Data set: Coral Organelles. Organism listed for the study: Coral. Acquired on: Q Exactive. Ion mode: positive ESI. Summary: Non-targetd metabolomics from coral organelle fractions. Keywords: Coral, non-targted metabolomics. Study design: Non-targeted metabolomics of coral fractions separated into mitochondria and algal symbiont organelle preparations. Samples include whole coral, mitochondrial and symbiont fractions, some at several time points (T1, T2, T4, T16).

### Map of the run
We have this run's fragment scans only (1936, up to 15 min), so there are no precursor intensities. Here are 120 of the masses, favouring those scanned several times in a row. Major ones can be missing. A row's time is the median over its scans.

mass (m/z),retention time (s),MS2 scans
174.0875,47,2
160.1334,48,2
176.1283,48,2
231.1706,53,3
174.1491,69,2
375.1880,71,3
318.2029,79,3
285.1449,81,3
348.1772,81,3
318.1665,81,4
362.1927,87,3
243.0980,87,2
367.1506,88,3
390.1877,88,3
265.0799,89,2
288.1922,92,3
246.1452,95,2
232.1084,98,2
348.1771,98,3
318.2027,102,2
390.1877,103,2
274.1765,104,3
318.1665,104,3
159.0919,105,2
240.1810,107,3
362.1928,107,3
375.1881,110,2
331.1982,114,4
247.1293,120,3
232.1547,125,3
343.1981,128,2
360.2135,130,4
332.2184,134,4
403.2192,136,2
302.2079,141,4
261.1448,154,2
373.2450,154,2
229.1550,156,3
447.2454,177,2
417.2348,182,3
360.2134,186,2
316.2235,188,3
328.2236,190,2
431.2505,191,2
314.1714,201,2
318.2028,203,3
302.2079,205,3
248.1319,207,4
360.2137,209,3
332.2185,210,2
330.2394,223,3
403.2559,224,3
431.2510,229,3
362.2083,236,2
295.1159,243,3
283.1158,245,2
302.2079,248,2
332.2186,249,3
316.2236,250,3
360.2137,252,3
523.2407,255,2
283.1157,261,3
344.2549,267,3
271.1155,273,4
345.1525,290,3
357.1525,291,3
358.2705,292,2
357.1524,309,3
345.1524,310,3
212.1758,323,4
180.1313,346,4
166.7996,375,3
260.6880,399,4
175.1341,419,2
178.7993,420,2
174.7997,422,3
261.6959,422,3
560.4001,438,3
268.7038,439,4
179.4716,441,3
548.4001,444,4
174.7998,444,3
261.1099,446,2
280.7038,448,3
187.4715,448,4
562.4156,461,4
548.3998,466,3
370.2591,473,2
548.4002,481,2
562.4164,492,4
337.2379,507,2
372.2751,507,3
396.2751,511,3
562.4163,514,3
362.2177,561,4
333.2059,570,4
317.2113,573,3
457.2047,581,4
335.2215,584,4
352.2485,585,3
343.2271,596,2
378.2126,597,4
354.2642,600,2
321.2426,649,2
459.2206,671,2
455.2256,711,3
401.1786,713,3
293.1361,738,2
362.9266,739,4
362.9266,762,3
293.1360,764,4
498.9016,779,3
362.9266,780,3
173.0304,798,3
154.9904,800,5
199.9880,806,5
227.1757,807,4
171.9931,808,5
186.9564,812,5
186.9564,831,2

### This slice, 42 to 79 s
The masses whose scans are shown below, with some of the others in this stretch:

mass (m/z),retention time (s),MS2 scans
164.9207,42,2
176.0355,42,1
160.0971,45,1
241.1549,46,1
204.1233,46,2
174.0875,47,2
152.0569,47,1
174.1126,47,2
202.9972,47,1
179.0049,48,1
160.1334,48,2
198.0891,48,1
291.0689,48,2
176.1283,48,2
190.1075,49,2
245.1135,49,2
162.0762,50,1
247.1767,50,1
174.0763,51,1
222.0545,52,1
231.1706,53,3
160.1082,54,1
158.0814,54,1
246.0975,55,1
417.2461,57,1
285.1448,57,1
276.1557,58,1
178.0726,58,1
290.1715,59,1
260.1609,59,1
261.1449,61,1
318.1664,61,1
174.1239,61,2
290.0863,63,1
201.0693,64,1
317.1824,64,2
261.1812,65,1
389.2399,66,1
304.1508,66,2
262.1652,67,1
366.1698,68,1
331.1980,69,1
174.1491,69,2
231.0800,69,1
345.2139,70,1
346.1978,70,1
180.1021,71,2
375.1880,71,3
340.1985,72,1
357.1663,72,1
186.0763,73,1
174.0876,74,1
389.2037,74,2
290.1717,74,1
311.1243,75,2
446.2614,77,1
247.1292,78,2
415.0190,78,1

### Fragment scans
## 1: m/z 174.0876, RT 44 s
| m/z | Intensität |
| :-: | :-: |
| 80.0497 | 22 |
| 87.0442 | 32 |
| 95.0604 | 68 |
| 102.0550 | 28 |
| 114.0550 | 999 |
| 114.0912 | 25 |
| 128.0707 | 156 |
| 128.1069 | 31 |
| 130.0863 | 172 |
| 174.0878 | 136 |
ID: Likely formula C6H11N3O3 ([M+H]+, ion C6H12N3O3+). Confidence 0.81.
Chance of each structure for C6H11N3O3 [M+H]+:
- 2-oxoarginine, N=C(N)NCCCC(=O)C(=O)O (0.34)
- none of these (0.66)
Peaks:
- 95.0604: C5H7N2+
- 114.0550: C5H8NO2+
- 174.0878: precursor

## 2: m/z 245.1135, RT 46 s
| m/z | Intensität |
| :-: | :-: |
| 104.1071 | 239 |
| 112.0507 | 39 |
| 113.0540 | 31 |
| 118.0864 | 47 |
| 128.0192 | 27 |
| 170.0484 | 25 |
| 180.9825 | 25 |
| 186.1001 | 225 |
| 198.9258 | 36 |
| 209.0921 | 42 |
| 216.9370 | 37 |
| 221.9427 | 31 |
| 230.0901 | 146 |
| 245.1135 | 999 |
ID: [M+H]+ of C10H16N2O5, probably palythine, COC1C(=N)CC(O)(CO)CC1=NCC(=O)O. Confidence 0.78.
Chance of each structure for C10H16N2O5 [M+H]+:
- palythine, COC1C(=N)CC(O)(CO)CC1=NCC(=O)O (0.78)
- none of these (0.22)
Peaks:
- 104.1071: C5H14NO+
- 118.0864: C5H12NO2+
- 209.0921: C10H13N2O3+
- 230.0901: C9H14N2O5+•
- 245.1135: precursor

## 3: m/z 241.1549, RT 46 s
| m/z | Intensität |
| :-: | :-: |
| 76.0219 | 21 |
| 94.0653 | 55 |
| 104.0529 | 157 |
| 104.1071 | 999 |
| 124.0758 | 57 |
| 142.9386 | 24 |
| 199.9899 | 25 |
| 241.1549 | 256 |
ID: Tentative formulas, best first: C12H21N2O3+ 0.54. The first would be C12H20N2O3 as [M+H]+. Under C12H21N2O3+: fragment formulas: 124.0758 C7H10NO+, 104.1071 C5H14NO+, 94.0653 C6H8N+. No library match.

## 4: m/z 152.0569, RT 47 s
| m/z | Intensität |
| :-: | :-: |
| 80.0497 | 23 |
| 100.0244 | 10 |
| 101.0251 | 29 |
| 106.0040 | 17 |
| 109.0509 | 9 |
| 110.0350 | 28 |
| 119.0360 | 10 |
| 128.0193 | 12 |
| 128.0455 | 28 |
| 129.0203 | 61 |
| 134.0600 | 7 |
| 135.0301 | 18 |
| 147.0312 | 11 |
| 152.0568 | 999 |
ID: The ion is C5H6N5O+.

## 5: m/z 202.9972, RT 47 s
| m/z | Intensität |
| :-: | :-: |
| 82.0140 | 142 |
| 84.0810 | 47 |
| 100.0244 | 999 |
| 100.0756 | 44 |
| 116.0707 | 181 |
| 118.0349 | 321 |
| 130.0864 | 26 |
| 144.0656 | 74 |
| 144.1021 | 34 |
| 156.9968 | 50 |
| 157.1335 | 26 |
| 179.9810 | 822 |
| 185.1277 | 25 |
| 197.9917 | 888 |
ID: Probably not a sample metabolite as such: magnesium adduct ion, MgC4H7N2O4S+. Confidence 0.50.

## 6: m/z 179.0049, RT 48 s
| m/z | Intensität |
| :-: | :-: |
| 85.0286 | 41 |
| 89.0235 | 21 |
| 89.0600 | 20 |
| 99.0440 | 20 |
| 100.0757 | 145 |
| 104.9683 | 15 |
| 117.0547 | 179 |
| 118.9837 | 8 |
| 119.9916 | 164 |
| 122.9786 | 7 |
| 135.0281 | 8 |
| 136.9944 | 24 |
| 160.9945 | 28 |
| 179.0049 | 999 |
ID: Neutral losses: H2O to 160.9945, C2H2O to 136.9944. Formula: undetermined. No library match.

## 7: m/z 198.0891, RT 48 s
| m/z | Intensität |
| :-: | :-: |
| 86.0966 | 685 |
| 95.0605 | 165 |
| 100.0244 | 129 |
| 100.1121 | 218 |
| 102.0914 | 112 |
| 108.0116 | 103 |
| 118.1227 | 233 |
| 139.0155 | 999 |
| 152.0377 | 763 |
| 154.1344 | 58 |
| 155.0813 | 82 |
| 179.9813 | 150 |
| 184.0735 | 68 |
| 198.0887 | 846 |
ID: Likely formula C6H17NO4P ([M]+, ion C6H17NO4P+). Confidence 0.75.
Peaks:
- 86.0966: C5H12N+
- 100.1121: C6H14N+
- 102.0914: C5H12NO+
- 118.1227: C6H16NO+
- 139.0155: C3H8O4P+
- 184.0735: C5H15NO4P+
- 198.0887: precursor

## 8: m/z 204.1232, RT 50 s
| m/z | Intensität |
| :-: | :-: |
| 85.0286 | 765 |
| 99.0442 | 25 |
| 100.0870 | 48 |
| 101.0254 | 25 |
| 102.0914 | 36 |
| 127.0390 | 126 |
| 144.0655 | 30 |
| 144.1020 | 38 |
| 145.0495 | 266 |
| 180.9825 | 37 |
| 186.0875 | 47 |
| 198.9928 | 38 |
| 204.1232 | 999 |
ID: Neutral losses: C3H9N to 145.0495. Small ions: 100.0870 C4H10N3+, 85.0286 C4H5O2+. Formula: undetermined. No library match.

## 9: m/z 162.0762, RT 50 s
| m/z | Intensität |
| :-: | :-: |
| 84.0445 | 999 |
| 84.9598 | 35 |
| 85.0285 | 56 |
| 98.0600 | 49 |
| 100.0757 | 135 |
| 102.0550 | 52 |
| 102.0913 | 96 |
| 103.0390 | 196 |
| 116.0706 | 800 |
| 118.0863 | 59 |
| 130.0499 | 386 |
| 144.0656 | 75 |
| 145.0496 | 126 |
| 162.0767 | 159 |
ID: Neutral formula C6H11NO4 ([M+H]+); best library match Glutamic acid gamma methyl ester, SMILES NC(CCC(=O)OC)C(=O)O.
Peaks:
- 84.0445: C4H6NO+
- 85.0285: C4H5O2+
- 98.0600: C5H8NO+
- 102.0550: C4H8NO2+
- 103.0390: C4H7O3+
- 116.0706: C5H10NO2+
- 130.0499: C5H8NO3+
- 144.0656: C6H10NO3+
- 145.0496: C6H9O4+
- 162.0767: precursor

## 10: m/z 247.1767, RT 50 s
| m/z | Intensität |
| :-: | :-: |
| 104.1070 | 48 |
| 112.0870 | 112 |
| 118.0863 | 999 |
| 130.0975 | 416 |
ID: Tentative formulas, best first: C10H23N4O3+ 0.71. The first would be C10H22N4O3 as [M+H]+. Under C10H23N4O3+: peaks explained: 130.0975 C5H12N3O+, 118.0863 C5H12NO2+, 112.0870 C5H10N3+, 104.1070 C5H14NO+. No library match.

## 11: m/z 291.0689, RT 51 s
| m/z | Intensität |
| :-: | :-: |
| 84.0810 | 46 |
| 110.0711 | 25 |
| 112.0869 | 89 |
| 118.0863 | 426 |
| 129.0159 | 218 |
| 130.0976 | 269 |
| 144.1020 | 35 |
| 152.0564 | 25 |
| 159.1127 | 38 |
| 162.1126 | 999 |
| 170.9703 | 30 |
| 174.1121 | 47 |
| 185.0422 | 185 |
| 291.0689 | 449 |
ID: Likely formula C9H16O9 ([M+Na]+, ion C9H16NaO9+). Some main peaks are unassigned, so the spectrum may be mixed.

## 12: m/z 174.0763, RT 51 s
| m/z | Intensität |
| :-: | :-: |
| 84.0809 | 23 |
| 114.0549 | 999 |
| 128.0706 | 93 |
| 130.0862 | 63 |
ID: Likely formula C7H11NO4 ([M+H]+, ion C7H12NO4+). Confidence 0.82.
Peaks:
- 114.0549: C5H8NO2+
- 128.0706: C6H10NO2+
- 130.0862: C6H12NO2+

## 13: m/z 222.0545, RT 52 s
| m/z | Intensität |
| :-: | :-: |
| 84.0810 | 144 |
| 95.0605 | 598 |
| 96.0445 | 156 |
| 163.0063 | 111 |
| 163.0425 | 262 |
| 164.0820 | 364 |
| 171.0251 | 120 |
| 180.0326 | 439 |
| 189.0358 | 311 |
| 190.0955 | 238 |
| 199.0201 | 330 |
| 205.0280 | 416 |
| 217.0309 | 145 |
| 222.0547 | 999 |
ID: Neutral losses: NH3 to 205.0280. Tentative formulas, best first: C6H12N3O4S+ 0.78. The first would be C6H11N3O4S as [M+H]+. Under C6H12N3O4S+: fragment formulas: 205.0280 C6H9N2O4S+, 180.0326 C5H10NO4S+, 163.0063 C5H7O4S+, 96.0445 C5H6NO+, 95.0605 C5H7N2+, 84.0810 C5H10N+. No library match.

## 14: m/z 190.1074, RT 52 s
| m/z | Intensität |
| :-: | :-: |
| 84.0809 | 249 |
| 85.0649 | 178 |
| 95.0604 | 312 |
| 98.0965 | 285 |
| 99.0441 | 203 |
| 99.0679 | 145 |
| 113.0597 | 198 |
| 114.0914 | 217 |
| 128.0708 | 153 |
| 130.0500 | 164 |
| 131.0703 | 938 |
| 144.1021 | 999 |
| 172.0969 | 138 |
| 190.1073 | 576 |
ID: The ion is C8H16NO4+. Confidence 1.00.
Peaks:
- 84.0809: C5H10N+
- 85.0649: C5H9O+
- 98.0965: C6H12N+
- 99.0441: C5H7O2+
- 113.0597: C6H9O2+
- 114.0914: C6H12NO+
- 128.0708: C6H10NO2+
- 130.0500: C5H8NO3+
- 131.0703: C6H11O3+
- 144.1021: C7H14NO2+
- 172.0969: C8H14NO3+
- 190.1073: precursor

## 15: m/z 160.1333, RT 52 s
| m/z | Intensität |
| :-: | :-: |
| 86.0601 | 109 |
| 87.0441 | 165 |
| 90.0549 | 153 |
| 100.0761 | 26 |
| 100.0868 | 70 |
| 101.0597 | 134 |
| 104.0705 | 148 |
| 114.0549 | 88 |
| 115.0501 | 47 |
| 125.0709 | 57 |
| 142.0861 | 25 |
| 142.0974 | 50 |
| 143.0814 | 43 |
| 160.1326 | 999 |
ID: The ion is C8H18NO2+. Confidence 0.98.
Peaks:
- 86.0601: C4H8NO+
- 87.0441: C4H7O2+
- 90.0549: C3H8NO2+
- 100.0761: C5H10NO+
- 101.0597: C5H9O2+
- 104.0705: C4H10NO2+
- 160.1326: precursor

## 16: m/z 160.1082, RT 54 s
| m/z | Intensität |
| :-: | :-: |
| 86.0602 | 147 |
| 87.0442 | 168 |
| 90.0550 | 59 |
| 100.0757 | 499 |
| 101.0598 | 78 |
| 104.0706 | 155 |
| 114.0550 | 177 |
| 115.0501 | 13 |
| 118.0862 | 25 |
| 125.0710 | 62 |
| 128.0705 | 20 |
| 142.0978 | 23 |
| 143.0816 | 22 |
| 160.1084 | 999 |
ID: Likely formula C6H13N3O2 ([M+H]+, ion C6H14N3O2+). Confidence 0.99.
Peaks:
- 86.0602: C4H8NO+
- 87.0442: C4H7O2+
- 90.0550: C3H8NO2+
- 100.0757: C5H10NO+
- 101.0598: C5H9O2+
- 104.0706: C4H10NO2+
- 114.0550: C5H8NO2+
- 118.0862: C5H12NO2+
- 125.0710: C6H9N2O+
- 142.0978: C6H12N3O+
- 143.0816: C6H11N2O2+
- 160.1084: precursor

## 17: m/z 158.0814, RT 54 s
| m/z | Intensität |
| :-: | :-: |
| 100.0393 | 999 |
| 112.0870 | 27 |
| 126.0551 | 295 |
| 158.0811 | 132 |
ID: The ion is C7H12NO3+. Confidence 0.99.
Chance of each structure for C7H11NO3 [M+H]+:
- COCCOC(=O)CCC#N (in silico) (0.07)
- 1-(1-methoxyethyl)pyrrole-2,5-diol, COC(C)n1c(O)ccc1O (0.03)
- none of these (0.90)
Peaks:
- 100.0393: C4H6NO2+
- 126.0551: C6H8NO2+
- 158.0811: precursor

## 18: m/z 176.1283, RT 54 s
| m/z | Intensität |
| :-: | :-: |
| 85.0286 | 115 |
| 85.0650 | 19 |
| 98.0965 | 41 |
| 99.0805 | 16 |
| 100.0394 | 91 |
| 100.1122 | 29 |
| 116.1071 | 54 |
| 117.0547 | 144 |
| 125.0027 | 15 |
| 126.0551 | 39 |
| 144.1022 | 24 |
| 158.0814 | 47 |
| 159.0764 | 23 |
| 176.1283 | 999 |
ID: The ion is C8H18NO3+. Confidence 0.94.
Peaks:
- 85.0286: C4H5O2+
- 85.0650: C5H9O+
- 98.0965: C6H12N+
- 99.0805: C6H11O+
- 100.1122: C6H14N+
- 116.1071: C6H14NO+
- 117.0547: C5H9O3+
- 144.1022: C7H14NO2+
- 176.1283: precursor

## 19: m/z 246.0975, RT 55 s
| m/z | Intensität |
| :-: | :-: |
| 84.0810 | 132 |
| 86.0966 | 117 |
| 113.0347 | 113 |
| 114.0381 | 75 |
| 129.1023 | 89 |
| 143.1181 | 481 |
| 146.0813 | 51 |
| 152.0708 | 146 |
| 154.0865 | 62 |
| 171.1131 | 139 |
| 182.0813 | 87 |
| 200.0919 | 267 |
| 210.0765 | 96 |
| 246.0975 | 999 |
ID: The ion is C10H16NO6+. Confidence 0.97.
Chance of each structure for C10H15NO6 [M+H]+:
- Mycosporine glycine, COC1=C(NCC(=O)O)CC(O)(CO)CC1=O (0.26)
- COC(=O)CCC(C(=O)O)N1CC(O)CC1=O (0.03)
- none of these (0.71)
Peaks:
- 84.0810: C5H10N+
- 86.0966: C5H12N+
- 146.0813: C6H12NO3+
- 152.0708: C8H10NO2+
- 154.0865: C8H12NO2+
- 182.0813: C9H12NO3+
- 200.0919: C9H14NO4+
- 210.0765: C10H12NO4+
- 246.0975: precursor

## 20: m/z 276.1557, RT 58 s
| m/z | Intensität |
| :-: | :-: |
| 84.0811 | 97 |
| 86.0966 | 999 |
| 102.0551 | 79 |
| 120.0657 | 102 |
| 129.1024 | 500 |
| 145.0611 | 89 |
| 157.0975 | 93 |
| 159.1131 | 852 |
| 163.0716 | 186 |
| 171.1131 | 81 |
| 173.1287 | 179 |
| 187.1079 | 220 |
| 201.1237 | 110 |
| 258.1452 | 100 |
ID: Likely formula C11H21N3O5 ([M+H]+, ion C11H22N3O5+). Confidence 1.00.
Peaks:
- 84.0811: C5H10N+
- 86.0966: C5H12N+
- 102.0551: C4H8NO2+
- 120.0657: C4H10NO3+
- 129.1024: C6H13N2O+
- 145.0611: C5H9N2O3+
- 157.0975: C7H13N2O2+
- 159.1131: C7H15N2O2+
- 163.0716: C5H11N2O4+
- 171.1131: C8H15N2O2+
- 173.1287: C8H17N2O2+
- 187.1079: C8H15N2O3+
- 201.1237: C9H17N2O3+
- 258.1452: C11H20N3O4+

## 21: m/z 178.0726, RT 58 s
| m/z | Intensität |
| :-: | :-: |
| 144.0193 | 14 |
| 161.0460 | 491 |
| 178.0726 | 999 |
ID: Likely formula C7H7N5O ([M+H]+, ion C7H8N5O+). Confidence 0.90.
Peaks:
- 161.0460: C7H5N4O+
- 178.0726: precursor

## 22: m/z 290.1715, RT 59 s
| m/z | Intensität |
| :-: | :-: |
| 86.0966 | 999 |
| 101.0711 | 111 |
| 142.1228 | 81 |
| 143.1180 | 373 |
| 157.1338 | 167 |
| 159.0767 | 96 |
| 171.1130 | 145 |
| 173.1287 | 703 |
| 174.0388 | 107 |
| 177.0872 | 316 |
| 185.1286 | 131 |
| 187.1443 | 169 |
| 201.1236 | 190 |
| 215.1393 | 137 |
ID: Likely formula C12H23N3O5 ([M+H]+, ion C12H24N3O5+). Confidence 0.98.
Peaks:
- 86.0966: C5H12N+
- 101.0711: C4H9N2O+
- 142.1228: C8H16NO+
- 143.1180: C7H15N2O+
- 157.1338: C8H17N2O+
- 159.0767: C6H11N2O3+
- 171.1130: C8H15N2O2+
- 173.1287: C8H17N2O2+
- 177.0872: C6H13N2O4+
- 185.1286: C9H17N2O2+
- 187.1443: C9H19N2O2+
- 201.1236: C9H17N2O3+
- 215.1393: C10H19N2O3+

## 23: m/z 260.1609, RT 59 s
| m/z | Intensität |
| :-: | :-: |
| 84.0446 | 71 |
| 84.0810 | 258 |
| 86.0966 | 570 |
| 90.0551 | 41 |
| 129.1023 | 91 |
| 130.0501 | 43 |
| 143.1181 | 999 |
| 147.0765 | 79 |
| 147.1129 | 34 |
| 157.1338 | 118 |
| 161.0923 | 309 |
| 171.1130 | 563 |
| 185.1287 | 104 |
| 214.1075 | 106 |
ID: Likely formula C11H21N3O4 ([M+H]+, ion C11H22N3O4+). Confidence 0.94.
Chance of each structure for C11H21N3O4 [M+H]+:
- Gly-Ile-Ala, CCC(C)C(NC(=O)CN)C(=O)NC(C)C(=O)O (0.22)
- Gly-Leu-Ala, CC(C)CC(NC(=O)CN)C(=O)NC(C)C(=O)O (0.06)
- Gly-Ala-Ile, CCC(C)C(NC(=O)C(C)NC(=O)CN)C(=O)O (0.05)
- none of these (0.67)
Peaks:
- 84.0446: C4H6NO+
- 84.0810: C5H10N+
- 86.0966: C5H12N+
- 90.0551: C3H8NO2+
- 129.1023: C6H13N2O+
- 130.0501: C5H8NO3+
- 143.1181: C7H15N2O+
- 147.0765: C5H11N2O3+
- 157.1338: C8H17N2O+
- 161.0923: C6H13N2O3+
- 171.1130: C8H15N2O2+
- 185.1287: C9H17N2O2+
- 214.1075: C10H16NO4+

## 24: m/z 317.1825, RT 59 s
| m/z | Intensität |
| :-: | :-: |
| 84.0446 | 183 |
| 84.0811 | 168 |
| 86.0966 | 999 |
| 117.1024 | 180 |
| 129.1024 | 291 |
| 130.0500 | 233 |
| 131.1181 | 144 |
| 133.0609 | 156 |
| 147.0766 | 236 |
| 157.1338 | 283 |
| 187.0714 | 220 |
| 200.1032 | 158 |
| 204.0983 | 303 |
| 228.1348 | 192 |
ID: Likely formula C13H24N4O5 ([M+H]+, ion C13H25N4O5+). Confidence 0.93.
Peaks:
- 84.0446: C4H6NO+
- 84.0811: C5H10N+
- 86.0966: C5H12N+
- 117.1024: C5H13N2O+
- 129.1024: C6H13N2O+
- 130.0500: C5H8NO3+
- 131.1181: C6H15N2O+
- 133.0609: C4H9N2O3+
- 147.0766: C5H11N2O3+
- 157.1338: C8H17N2O+
- 187.0714: C7H11N2O4+
- 200.1032: C8H14N3O3+
- 204.0983: C7H14N3O4+
- 228.1348: C10H18N3O3+

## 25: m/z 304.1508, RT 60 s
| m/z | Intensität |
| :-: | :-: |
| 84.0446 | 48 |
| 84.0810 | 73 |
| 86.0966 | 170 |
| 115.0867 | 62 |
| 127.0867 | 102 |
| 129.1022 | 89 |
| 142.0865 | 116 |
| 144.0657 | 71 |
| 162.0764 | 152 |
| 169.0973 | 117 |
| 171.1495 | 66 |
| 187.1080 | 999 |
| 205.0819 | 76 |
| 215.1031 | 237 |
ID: Likely formula C12H21N3O6 ([M+H]+, ion C12H22N3O6+). Confidence 1.00.
Peaks:
- 84.0446: C4H6NO+
- 84.0810: C5H10N+
- 86.0966: C5H12N+
- 115.0867: C5H11N2O+
- 127.0867: C6H11N2O+
- 129.1022: C6H13N2O+
- 142.0865: C7H12NO2+
- 144.0657: C6H10NO3+
- 162.0764: C6H12NO4+
- 169.0973: C8H13N2O2+
- 171.1495: C9H19N2O+
- 187.1080: C8H15N2O3+
- 205.0819: C7H13N2O5+
- 215.1031: C9H15N2O4+

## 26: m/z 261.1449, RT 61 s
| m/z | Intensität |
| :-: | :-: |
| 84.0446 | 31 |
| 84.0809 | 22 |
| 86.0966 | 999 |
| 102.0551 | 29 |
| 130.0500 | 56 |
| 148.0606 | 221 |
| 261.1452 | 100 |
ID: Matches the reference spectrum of Leu-Glu. Formula C11H20N2O5, ion [M+H]+, structure CC(C)CC(N)C(=O)NC(CCC(=O)O)C(=O)O. Could also be Isoleucylglutamate (CCC(C)C(N)C(=O)NC(CCC(=O)O)C(=O)O).
Peaks:
- 84.0446: C4H6NO+
- 84.0809: C5H10N+
- 86.0966: C5H12N+
- 102.0551: C4H8NO2+
- 130.0500: C5H8NO3+
- 148.0606: C5H10NO4+
- 261.1452: precursor

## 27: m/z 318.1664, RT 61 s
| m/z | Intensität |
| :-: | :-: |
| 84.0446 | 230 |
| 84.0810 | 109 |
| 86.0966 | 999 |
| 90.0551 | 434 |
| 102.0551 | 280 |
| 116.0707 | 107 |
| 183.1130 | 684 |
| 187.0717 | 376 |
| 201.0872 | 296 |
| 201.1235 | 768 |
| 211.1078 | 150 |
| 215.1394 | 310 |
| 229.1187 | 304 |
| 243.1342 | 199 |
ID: Likely formula C13H23N3O6 ([M+H]+, ion C13H24N3O6+). Confidence 1.00.
Peaks:
- 84.0446: C4H6NO+
- 84.0810: C5H10N+
- 86.0966: C5H12N+
- 90.0551: C3H8NO2+
- 102.0551: C4H8NO2+
- 116.0707: C5H10NO2+
- 183.1130: C9H15N2O2+
- 187.0717: C7H11N2O4+
- 201.0872: C8H13N2O4+
- 201.1235: C9H17N2O3+
- 211.1078: C10H15N2O3+
- 215.1394: C10H19N2O3+
- 229.1187: C10H17N2O4+
- 243.1342: C11H19N2O4+

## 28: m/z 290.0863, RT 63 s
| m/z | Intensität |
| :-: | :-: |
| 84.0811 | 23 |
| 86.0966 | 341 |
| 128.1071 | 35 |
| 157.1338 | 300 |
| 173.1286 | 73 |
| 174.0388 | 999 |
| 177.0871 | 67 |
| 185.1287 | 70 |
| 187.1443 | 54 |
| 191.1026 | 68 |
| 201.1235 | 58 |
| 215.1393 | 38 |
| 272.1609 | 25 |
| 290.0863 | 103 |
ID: Likely formula C10H13N5O4 ([M+Na]+, ion C10H13N5NaO4+). Confidence 0.98.
Chance of each structure for C10H13N5O4 [M+Na]+:
- 2'-Deoxyguanosine, N=c1nc(O)c2ncn(C3CC(O)C(CO)O3)c2[nH]1 (0.36)
- Nc1nc(=O)c2ncn(C3OC(CO)CC3O)c2[nH]1 (0.05)
- none of these (0.59)
Peaks:
- 174.0388: C5H5N5NaO+
- 290.0863: precursor

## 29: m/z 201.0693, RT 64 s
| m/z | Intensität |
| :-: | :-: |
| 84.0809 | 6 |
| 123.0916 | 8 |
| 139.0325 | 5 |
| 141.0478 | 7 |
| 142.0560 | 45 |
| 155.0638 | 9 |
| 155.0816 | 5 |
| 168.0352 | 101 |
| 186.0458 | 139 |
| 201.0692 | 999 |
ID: Likely formula C8H12N2O2S ([M+H]+, ion C8H13N2O2S+). Confidence 0.87.
Peaks:
- 84.0809: C5H10N+
- 123.0916: C7H11N2+
- 141.0478: C6H9N2S+
- 155.0638: C7H11N2S+
- 168.0352: C7H8N2OS+•
- 186.0458: C7H10N2O2S+•
- 201.0692: precursor

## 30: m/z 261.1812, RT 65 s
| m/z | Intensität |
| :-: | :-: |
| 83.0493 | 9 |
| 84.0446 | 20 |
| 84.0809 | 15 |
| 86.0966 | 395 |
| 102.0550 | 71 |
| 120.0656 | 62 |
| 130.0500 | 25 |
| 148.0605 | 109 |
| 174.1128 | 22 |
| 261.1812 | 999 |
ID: The ion is C12H25N2O4+. Confidence 0.99. Class: Carboxylic acids and derivatives.
Peaks:
- 84.0446: C4H6NO+
- 86.0966: C5H12N+
- 102.0550: C4H8NO2+
- 120.0656: C4H10NO3+
- 130.0500: C5H8NO3+
- 148.0605: C5H10NO4+
- 174.1128: C8H16NO3+
- 261.1812: precursor

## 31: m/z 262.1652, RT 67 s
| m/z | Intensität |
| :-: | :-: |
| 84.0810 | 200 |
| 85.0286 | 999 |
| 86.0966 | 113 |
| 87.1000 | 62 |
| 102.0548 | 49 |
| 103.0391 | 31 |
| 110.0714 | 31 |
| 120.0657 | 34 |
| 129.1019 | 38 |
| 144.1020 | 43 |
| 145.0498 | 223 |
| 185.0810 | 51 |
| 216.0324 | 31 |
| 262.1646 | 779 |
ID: [M+H]+ of CAR 5:0;O, C12H23NO5 (rule-based lipid annotation).
Peaks:
- 84.0810: C5H10N+
- 85.0286: C4H5O2+
- 86.0966: C5H12N+
- 102.0548: C4H8NO2+
- 144.1020: C7H14NO2+
- 145.0498: C6H9O4+
- 185.0810: C9H13O4+
- 262.1646: precursor

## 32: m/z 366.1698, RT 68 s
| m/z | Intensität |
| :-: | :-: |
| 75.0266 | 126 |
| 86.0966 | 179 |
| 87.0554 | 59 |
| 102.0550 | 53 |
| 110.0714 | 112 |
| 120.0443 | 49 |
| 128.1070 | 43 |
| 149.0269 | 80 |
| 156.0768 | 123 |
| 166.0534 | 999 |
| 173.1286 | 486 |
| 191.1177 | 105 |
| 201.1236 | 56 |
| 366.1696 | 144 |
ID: Likely formula C14H27N3O6S ([M+H]+, ion C14H28N3O6S+). Confidence 0.85.
Chance of each structure for C14H27N3O6S [M+H]+:
- CCC(C)C(NC(=O)C(N)CO)C(=O)NC(CCS(C)=O)C(=O)O (in silico) (0.05)
- CC(C)CC(NC(=O)C(N)CO)C(=O)NC(CCS(C)=O)C(=O)O (in silico) (0.05)
- none of these (0.90)
Peaks:
- 75.0266: C3H7S+
- 86.0966: C5H12N+
- 87.0554: C3H7N2O+
- 102.0550: C4H8NO2+
- 110.0714: C5H8N3+
- 120.0443: C7H6NO+
- 128.1070: C7H14NO+
- 149.0269: C5H9O3S+
- 156.0768: C6H10N3O2+
- 166.0534: C5H12NO3S+
- 173.1286: C8H17N2O2+
- 191.1177: C11H15N2O+
- 201.1236: C9H17N2O3+
- 366.1696: precursor

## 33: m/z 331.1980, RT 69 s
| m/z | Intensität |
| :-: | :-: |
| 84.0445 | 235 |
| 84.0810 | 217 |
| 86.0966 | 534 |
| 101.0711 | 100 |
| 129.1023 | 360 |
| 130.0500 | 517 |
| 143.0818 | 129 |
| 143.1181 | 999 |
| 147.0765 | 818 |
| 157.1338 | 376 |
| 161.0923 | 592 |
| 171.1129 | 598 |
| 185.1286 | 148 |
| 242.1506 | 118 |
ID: Likely formula C14H26N4O5 ([M+H]+, ion C14H27N4O5+). Confidence 0.98.
Peaks:
- 84.0445: C4H6NO+
- 84.0810: C5H10N+
- 86.0966: C5H12N+
- 101.0711: C4H9N2O+
- 129.1023: C6H13N2O+
- 130.0500: C5H8NO3+
- 143.0818: C6H11N2O2+
- 143.1181: C7H15N2O+
- 147.0765: C5H11N2O3+
- 157.1338: C8H17N2O+
- 161.0923: C6H13N2O3+
- 171.1129: C8H15N2O2+
- 185.1286: C9H17N2O2+
- 242.1506: C11H20N3O3+

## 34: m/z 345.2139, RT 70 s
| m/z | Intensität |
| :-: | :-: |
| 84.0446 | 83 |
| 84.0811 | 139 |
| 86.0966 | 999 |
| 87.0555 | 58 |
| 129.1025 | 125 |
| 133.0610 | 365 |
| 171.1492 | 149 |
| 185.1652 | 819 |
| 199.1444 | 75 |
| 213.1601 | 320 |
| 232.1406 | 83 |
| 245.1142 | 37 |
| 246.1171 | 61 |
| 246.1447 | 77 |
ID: Likely formula C15H28N4O5 ([M+H]+, ion C15H29N4O5+). Confidence 0.94.
Chance of each structure for C15H28N4O5 [M+H]+:
- Val-Leu-Asn, CC(C)CC(NC(=O)C(N)C(C)C)C(=O)NC(CC(N)=O)C(=O)O (0.21)
- Val-Ile-Asn, CCC(C)C(NC(=O)C(N)C(C)C)C(=O)NC(CC(N)=O)C(=O)O (0.08)
- none of these (0.71)
Peaks:
- 84.0446: C4H6NO+
- 84.0811: C5H10N+
- 86.0966: C5H12N+
- 87.0555: C3H7N2O+
- 129.1025: C6H13N2O+
- 133.0610: C4H9N2O3+
- 171.1492: C9H19N2O+
- 185.1652: C10H21N2O+
- 199.1444: C10H19N2O2+
- 213.1601: C11H21N2O2+
- 246.1447: C10H20N3O4+

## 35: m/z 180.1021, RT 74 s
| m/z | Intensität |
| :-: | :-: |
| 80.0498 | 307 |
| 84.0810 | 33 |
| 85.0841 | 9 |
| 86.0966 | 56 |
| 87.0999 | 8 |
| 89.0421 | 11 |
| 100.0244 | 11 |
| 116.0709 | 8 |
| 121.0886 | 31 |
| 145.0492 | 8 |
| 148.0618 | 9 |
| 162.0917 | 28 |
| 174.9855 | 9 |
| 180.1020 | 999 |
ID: The ion is C10H14NO2+. Confidence 1.00.
Chance of each structure:
- carboxybutylpyridinium, O=C(O)CCCC[n+]1ccccc1 as [M]+ (0.07)
- Sulcatin, Cc1cc[n+](C)cc1CCC(=O)[O-] as [M+H]+ (0.06)
- none of these (0.87)
Peaks:
- 80.0498: C5H6N+
- 84.0810: C5H10N+
- 121.0886: C8H11N+•
- 162.0917: C10H12NO+
- 180.1020: precursor

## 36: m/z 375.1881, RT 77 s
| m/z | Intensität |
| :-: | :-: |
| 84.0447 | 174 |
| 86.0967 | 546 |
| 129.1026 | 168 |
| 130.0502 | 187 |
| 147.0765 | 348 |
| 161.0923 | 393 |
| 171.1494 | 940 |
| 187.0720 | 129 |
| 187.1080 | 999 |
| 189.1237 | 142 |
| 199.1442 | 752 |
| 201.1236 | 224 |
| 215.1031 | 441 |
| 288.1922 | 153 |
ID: Likely formula C15H26N4O7 ([M+H]+, ion C15H27N4O7+). Confidence 0.98.
Peaks:
- 84.0447: C4H6NO+
- 86.0967: C5H12N+
- 129.1026: C6H13N2O+
- 130.0502: C5H8NO3+
- 147.0765: C5H11N2O3+
- 161.0923: C6H13N2O3+
- 171.1494: C9H19N2O+
- 187.0720: C7H11N2O4+
- 187.1080: C8H15N2O3+
- 189.1237: C8H17N2O3+
- 199.1442: C10H19N2O2+
- 201.1236: C9H17N2O3+
- 215.1031: C9H15N2O4+
- 288.1922: C13H26N3O4+

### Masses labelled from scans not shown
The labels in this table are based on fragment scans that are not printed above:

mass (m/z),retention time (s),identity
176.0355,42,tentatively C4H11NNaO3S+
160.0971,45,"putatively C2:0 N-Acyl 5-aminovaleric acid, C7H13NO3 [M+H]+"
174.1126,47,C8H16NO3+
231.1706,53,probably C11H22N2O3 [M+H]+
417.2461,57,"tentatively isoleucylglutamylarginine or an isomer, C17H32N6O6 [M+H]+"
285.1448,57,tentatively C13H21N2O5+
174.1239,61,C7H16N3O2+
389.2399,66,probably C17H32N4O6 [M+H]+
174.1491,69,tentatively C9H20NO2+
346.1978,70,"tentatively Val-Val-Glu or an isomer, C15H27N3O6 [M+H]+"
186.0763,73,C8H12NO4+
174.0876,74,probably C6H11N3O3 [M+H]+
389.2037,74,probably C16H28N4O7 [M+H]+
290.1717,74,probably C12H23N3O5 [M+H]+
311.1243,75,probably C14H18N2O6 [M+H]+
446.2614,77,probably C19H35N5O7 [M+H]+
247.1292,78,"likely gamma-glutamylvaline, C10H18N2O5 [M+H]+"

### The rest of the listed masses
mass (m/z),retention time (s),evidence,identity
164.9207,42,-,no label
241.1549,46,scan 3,no label
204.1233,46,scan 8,no label
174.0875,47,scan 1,probably C6H11N3O3 [M+H]+
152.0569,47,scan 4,probably C5H6N5O+
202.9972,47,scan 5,probably a magnesium adduct ion
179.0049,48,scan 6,no label
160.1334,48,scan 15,C8H18NO2+
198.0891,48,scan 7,probably C6H17NO4P [M]+
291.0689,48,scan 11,probably C9H16O9 [M+Na]+ (the spectrum may be mixed)
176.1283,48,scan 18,C8H18NO3+
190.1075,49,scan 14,C8H16NO4+
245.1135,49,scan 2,"likely palythine, C10H16N2O5 [M+H]+"
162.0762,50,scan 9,"putatively Glutamic acid gamma methyl ester, C6H11NO4 [M+H]+"
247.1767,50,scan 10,no label
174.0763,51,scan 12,probably C7H11NO4 [M+H]+
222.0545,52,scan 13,no label
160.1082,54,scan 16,probably C6H13N3O2 [M+H]+
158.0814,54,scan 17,C7H12NO3+
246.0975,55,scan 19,C10H16NO6+
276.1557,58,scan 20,probably C11H21N3O5 [M+H]+
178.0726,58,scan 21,probably C7H7N5O [M+H]+
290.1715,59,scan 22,probably C12H23N3O5 [M+H]+
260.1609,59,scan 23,probably C11H21N3O4 [M+H]+
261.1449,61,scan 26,"putatively Leu-Glu or an isomer, C11H20N2O5 [M+H]+"
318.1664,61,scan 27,probably C13H23N3O6 [M+H]+
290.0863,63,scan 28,probably C10H13N5O4 [M+Na]+
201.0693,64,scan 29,probably C8H12N2O2S [M+H]+
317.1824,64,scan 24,probably C13H24N4O5 [M+H]+
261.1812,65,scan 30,C12H25N2O4+
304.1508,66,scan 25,probably C12H21N3O6 [M+H]+
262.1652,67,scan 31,"CAR 5:0;O, C12H23NO5 [M+H]+"
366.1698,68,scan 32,probably C14H27N3O6S [M+H]+
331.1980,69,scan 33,probably C14H26N4O5 [M+H]+
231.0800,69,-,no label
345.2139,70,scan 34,probably C15H28N4O5 [M+H]+
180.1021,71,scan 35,C10H14NO2+
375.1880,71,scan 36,probably C15H26N4O7 [M+H]+
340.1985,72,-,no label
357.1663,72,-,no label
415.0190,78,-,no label